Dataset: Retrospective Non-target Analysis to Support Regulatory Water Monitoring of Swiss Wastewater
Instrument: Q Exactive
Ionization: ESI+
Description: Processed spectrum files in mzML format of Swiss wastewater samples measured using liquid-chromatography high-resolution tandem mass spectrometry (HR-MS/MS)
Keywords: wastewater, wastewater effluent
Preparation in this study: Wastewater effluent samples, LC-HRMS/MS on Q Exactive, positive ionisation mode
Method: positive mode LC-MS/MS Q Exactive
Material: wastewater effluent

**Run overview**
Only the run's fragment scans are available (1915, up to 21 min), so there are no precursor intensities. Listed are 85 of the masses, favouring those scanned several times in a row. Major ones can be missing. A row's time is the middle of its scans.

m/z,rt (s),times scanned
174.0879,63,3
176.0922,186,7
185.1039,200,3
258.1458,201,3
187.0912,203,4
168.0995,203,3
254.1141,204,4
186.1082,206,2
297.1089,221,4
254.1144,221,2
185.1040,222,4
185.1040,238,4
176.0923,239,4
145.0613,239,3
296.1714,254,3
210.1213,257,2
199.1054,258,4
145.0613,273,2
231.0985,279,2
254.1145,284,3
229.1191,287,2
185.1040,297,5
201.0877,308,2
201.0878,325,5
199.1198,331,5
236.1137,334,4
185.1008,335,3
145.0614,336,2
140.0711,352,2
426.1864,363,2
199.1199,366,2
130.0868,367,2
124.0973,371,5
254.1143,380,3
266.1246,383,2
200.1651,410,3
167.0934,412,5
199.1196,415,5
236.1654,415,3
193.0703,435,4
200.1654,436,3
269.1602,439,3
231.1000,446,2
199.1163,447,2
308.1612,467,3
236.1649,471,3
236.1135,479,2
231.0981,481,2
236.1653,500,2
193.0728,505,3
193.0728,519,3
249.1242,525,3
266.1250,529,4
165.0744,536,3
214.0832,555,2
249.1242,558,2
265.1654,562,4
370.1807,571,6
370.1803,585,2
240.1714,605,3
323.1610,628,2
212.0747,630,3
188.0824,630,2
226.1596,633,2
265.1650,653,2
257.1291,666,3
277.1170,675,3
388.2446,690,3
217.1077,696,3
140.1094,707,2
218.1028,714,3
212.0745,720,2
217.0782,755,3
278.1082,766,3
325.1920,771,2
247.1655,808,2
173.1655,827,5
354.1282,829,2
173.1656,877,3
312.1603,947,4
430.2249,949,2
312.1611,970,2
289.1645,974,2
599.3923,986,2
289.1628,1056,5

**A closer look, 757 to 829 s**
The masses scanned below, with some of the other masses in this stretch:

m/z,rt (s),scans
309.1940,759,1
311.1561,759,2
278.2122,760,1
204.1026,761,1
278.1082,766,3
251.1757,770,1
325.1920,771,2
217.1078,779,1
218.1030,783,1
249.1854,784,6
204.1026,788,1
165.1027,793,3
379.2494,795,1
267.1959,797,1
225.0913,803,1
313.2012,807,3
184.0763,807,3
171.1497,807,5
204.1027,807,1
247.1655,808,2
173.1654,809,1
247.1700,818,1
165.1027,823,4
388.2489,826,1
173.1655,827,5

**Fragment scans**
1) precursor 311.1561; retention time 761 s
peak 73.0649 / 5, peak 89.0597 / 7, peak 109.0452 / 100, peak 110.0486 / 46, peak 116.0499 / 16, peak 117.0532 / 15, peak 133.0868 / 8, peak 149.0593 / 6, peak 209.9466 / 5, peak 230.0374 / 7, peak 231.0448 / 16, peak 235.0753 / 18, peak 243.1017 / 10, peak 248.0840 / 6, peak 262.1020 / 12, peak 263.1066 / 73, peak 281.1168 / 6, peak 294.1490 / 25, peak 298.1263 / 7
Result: Likely N-desmethyl-citalopram, CNCCCC1(c2ccc(F)cc2)OCc2cc(C#N)ccc21 (C19H19FN2O, [M+H]+).
Possible structures for C19H19FN2O [M+H]+ (probability):
- N-desmethyl-citalopram, CNCCCC1(c2ccc(F)cc2)OCc2cc(C#N)ccc21 0.80
- not listed 0.20
Peak formulas, by exact mass:
- 73.0649: C4H9O+
- 109.0452: C7H6F+ fluorobenzyl
- 116.0499: C8H6N+

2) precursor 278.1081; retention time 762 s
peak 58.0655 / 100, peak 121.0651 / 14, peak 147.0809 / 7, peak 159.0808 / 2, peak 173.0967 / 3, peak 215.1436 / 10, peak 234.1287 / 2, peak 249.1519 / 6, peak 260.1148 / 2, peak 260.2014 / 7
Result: Low-mass fragments fit 58.0655 C3H8N+.

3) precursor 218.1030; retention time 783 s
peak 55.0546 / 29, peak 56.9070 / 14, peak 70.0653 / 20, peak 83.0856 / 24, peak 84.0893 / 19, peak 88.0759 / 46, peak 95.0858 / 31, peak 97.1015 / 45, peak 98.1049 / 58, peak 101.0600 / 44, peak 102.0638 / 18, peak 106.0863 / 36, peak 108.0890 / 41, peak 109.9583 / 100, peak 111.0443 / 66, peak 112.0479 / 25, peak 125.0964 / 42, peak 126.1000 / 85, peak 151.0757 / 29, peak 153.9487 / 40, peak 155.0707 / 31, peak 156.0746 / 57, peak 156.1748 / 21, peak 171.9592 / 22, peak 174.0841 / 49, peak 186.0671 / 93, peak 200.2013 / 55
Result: Low-mass fragments fit 155.0707 C8H11O3+, 111.0443 C6H7O2+, 106.0863 C4H12NO2+, 101.0600 C5H9O2+, 88.0759 C4H10NO+, 83.0856 C6H11+, 70.0653 C4H8N+, 55.0546 C4H7+. Possible markers: 70.0653 (proline immonium).

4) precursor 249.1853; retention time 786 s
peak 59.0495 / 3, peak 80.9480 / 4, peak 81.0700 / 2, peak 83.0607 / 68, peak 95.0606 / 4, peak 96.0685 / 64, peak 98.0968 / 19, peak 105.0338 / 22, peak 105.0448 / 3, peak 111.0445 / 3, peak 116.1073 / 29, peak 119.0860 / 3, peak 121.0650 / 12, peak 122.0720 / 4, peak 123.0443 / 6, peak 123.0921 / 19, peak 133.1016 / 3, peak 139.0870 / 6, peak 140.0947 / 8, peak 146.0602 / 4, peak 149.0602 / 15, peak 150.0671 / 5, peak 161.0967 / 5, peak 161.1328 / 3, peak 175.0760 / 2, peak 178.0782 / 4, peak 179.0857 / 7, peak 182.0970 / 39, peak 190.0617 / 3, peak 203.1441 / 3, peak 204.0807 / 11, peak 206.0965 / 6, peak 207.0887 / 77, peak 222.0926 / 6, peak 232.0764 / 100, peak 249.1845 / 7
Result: Tentative composition C16H25O2+. This spectrum alone may not be enough to confirm it. Much of the strong signal is not assigned to this ion.

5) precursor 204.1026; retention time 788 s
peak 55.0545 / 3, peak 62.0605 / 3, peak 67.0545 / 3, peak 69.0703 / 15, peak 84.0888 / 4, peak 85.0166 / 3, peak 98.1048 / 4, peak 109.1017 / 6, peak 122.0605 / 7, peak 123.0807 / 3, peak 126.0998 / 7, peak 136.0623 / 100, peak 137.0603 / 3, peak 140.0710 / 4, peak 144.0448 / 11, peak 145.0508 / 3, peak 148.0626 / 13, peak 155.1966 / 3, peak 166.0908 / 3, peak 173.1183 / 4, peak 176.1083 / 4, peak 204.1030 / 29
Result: Ion formula C12H14NO2+; adduct and structure open. A better scan would help confirm this. Much of the strong signal is not assigned to this ion.

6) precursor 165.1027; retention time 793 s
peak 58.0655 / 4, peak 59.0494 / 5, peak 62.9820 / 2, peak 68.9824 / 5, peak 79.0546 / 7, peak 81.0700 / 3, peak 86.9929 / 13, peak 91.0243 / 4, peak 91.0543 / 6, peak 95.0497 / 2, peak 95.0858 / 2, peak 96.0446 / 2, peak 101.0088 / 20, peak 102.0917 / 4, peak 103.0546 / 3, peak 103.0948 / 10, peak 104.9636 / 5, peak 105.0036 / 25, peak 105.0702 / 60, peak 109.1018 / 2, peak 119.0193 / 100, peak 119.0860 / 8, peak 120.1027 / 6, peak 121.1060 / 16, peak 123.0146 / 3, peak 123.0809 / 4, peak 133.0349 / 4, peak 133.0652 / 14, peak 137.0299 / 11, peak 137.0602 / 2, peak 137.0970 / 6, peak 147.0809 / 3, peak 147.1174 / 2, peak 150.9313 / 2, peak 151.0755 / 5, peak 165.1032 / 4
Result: Tentative composition C9H13N2O+. This spectrum alone may not be enough to confirm it.

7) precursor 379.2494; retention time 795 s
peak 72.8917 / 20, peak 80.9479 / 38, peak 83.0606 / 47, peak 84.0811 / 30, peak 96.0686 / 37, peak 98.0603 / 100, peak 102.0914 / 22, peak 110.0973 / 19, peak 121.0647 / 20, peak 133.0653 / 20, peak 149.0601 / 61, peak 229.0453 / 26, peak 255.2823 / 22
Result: Low-mass fragments fit 102.0914 C5H12NO+, 98.0603 C5H8NO+, 84.0811 C5H10N+, 83.0606 C4H7N2+. Possible markers: 84.0811 (lysine or pipecolate immonium).

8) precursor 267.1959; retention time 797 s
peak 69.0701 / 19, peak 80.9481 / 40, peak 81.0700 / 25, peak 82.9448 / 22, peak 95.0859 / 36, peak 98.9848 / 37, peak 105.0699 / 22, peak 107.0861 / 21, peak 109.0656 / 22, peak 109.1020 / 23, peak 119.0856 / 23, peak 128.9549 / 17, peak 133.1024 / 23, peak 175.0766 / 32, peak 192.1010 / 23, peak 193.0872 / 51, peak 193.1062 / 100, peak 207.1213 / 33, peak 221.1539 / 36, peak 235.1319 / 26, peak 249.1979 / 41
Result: Tentative composition C16H27O3+. This spectrum alone may not be enough to confirm it.

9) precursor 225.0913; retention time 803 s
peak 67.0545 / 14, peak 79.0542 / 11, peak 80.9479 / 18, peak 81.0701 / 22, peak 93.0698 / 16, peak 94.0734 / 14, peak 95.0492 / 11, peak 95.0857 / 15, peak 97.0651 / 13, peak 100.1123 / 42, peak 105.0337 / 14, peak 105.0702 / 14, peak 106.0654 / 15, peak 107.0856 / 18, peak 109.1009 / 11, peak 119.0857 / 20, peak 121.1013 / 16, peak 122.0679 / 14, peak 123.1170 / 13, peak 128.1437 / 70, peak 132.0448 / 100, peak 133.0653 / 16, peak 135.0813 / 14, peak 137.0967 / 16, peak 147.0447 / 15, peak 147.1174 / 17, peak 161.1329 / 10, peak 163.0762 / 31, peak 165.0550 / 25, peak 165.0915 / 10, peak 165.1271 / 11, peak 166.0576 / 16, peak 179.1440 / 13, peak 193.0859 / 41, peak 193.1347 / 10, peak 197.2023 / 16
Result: Tentative composition C15H13O2+. A better scan would help confirm this.

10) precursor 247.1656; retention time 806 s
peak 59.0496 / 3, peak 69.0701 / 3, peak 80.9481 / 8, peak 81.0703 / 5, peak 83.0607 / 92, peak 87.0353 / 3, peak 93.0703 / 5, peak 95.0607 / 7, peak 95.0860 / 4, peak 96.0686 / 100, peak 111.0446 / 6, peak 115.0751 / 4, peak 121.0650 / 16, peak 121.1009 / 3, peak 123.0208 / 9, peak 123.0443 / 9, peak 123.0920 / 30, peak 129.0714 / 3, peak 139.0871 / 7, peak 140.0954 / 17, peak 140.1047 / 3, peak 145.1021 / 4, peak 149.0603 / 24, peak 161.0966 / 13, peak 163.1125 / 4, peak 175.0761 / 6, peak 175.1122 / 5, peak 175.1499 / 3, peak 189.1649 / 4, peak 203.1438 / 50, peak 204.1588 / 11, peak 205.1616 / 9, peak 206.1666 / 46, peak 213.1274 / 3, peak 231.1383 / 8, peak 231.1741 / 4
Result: Neutral losses: HNCO to 204.1588. Low-mass fragments fit 111.0446 C6H7O2+, 93.0703 C7H9+, 83.0607 C4H7N2+, 81.0703 C6H9+.

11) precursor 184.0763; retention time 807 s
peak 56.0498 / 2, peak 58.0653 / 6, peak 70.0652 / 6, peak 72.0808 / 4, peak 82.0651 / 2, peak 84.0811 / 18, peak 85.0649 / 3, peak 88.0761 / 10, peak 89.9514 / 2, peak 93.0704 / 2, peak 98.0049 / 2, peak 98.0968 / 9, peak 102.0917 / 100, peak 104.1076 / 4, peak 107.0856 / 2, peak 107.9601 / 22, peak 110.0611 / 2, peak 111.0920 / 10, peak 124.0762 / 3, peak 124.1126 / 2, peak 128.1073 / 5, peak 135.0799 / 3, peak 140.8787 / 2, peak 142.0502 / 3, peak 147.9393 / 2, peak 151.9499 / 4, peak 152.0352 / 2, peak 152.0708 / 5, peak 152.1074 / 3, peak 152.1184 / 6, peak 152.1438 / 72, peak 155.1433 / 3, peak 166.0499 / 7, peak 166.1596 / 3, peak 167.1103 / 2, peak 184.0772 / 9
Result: Low-mass fragments fit 111.0920 C6H11N2+, 88.0761 C4H10NO+, 58.0653 C3H8N+.

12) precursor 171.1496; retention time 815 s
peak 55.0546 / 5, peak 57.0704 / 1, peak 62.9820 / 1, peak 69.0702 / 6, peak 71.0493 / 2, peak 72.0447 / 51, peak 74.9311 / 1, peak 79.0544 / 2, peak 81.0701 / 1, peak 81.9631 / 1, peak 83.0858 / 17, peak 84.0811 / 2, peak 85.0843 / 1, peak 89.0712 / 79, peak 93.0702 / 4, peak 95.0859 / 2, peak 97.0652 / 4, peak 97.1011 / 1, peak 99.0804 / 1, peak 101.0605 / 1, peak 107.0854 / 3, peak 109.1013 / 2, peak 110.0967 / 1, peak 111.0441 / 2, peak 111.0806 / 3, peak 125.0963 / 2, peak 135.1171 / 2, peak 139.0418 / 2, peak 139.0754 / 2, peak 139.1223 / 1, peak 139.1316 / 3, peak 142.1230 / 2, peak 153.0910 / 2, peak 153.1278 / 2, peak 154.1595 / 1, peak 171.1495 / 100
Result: Tentatively 3-Cyclohexyl-1,1-dimethylurea, CN(C)C(=O)NC1CCCCC1 (C9H18N2O, [M+H]+).
Possible structures for C9H18N2O [M+H]+ (probability):
- 3-Cyclohexyl-1,1-dimethylurea, CN(C)C(=O)NC1CCCCC1 0.64
- not listed 0.36
Peak formulas, by exact mass:
- 55.0546: C4H7+
- 69.0702: C5H9+
- 72.0447: C3H6NO+
- 83.0858: C6H11+
- 89.0712: C3H9N2O+
- 93.0702: C7H9+
- 97.0652: C6H9O+
- 111.0806: C7H11O+
- 171.1495: C9H19N2O+ precursor

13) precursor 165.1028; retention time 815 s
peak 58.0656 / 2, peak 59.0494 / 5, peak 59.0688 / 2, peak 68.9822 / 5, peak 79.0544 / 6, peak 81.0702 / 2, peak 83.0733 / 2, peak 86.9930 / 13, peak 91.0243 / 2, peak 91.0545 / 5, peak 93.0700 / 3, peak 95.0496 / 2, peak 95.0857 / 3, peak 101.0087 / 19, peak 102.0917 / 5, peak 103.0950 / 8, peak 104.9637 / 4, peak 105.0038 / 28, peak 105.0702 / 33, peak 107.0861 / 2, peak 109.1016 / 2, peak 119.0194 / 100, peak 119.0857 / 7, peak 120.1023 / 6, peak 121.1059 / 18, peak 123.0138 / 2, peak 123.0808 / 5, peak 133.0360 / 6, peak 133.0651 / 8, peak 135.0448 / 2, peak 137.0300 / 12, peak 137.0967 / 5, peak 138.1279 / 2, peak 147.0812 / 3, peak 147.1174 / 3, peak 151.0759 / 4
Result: Tentative composition C9H13N2O+. This spectrum alone may not be enough to confirm it.

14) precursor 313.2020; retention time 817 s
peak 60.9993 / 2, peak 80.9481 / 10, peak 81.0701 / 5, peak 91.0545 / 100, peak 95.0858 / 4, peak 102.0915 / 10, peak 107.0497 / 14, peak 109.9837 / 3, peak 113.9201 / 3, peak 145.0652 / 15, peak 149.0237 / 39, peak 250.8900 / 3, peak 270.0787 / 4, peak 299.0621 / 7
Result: Tentative composition C17H29O5+. This spectrum alone may not be enough to confirm it.
Peak formulas, by exact mass:
- 81.0701: C6H9+
- 91.0545: C7H7+
- 107.0497: C7H7O+
- 145.0652: C10H9O+
- 149.0237: C8H5O3+

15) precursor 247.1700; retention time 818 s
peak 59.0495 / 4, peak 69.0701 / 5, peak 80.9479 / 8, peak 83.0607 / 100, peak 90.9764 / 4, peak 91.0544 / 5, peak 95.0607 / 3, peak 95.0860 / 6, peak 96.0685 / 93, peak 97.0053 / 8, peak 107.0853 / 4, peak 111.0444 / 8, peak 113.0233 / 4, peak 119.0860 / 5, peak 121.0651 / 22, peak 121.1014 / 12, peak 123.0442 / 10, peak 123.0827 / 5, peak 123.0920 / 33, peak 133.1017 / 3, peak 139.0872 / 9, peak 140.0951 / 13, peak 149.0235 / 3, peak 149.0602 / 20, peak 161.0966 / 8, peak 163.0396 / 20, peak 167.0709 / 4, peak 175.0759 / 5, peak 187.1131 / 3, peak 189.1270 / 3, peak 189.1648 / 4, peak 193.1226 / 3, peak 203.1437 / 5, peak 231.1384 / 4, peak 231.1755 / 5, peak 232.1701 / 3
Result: Tentative composition C16H23O2+. Another ion of the same compound would help confirm this. Much of the strong signal is not assigned to this ion.

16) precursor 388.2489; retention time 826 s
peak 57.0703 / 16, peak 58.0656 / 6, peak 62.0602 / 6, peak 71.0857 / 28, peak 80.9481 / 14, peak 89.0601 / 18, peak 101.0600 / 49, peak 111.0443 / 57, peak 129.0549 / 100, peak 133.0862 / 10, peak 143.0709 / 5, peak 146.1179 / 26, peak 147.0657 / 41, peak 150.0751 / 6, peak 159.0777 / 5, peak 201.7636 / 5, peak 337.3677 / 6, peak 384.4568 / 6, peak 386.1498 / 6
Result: Low-mass fragments fit 147.0657 C6H11O4+, 146.1179 C7H16NO2+, 143.0709 C7H11O3+, 133.0862 C6H13O3+, 129.0549 C6H9O3+, 111.0443 C6H7O2+, 101.0600 C5H9O2+, 89.0601 C4H9O2+, 71.0857 C5H11+, 62.0602 C2H8NO+, 58.0656 C3H8N+, 57.0703 C4H9+. Possible markers: 89.0601 (polyethylene glycol unit).

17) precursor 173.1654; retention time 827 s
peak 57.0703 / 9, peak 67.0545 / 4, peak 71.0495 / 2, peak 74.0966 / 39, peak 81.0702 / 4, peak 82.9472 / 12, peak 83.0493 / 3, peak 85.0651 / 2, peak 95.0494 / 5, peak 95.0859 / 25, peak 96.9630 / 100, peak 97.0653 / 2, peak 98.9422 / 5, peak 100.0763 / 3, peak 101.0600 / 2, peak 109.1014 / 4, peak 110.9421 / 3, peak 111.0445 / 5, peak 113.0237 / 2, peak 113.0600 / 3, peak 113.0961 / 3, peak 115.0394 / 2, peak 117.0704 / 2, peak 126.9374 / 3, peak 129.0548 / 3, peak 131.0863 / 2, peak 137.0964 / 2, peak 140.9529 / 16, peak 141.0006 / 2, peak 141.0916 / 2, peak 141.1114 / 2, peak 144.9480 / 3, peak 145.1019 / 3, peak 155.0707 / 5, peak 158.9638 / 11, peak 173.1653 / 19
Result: Likely formula C9H20N2O ([M+H]+, ion C9H21N2O+).

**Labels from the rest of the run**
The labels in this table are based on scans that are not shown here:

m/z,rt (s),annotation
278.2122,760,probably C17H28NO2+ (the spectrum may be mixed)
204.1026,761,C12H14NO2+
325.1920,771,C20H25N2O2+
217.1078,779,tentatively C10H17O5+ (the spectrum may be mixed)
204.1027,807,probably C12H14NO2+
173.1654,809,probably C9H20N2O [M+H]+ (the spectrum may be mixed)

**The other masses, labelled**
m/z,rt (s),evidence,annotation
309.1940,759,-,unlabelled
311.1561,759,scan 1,"likely N-desmethyl-citalopram, C19H19FN2O [M+H]+"
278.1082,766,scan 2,unlabelled
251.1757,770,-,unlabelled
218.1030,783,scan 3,unlabelled
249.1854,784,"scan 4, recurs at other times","tentatively C16H25O2+ (the spectrum may be mixed) (perhaps background, or a peak's tail)"
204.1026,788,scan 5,probably C12H14NO2+ (the spectrum may be mixed)
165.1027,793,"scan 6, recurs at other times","tentatively C9H13N2O+ (perhaps background, or a peak's tail)"
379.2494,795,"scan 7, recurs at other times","unlabelled (perhaps background, or a peak's tail)"
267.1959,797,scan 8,tentatively C16H27O3+
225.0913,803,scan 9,tentatively C15H13O2+
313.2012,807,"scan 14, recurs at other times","tentatively C17H29O5+ (perhaps background, or a peak's tail)"
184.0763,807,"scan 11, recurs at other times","unlabelled (perhaps background, or a peak's tail)"
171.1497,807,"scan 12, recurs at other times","tentatively 3-Cyclohexyl-1,1-dimethylurea, C9H18N2O [M+H]+ (perhaps background, or a peak's tail)"
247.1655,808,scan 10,unlabelled
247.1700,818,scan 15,tentatively C16H23O2+ (the spectrum may be mixed)
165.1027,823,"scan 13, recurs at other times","tentatively C9H13N2O+ (perhaps background, or a peak's tail)"
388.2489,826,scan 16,unlabelled
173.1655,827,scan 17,probably C9H20N2O [M+H]+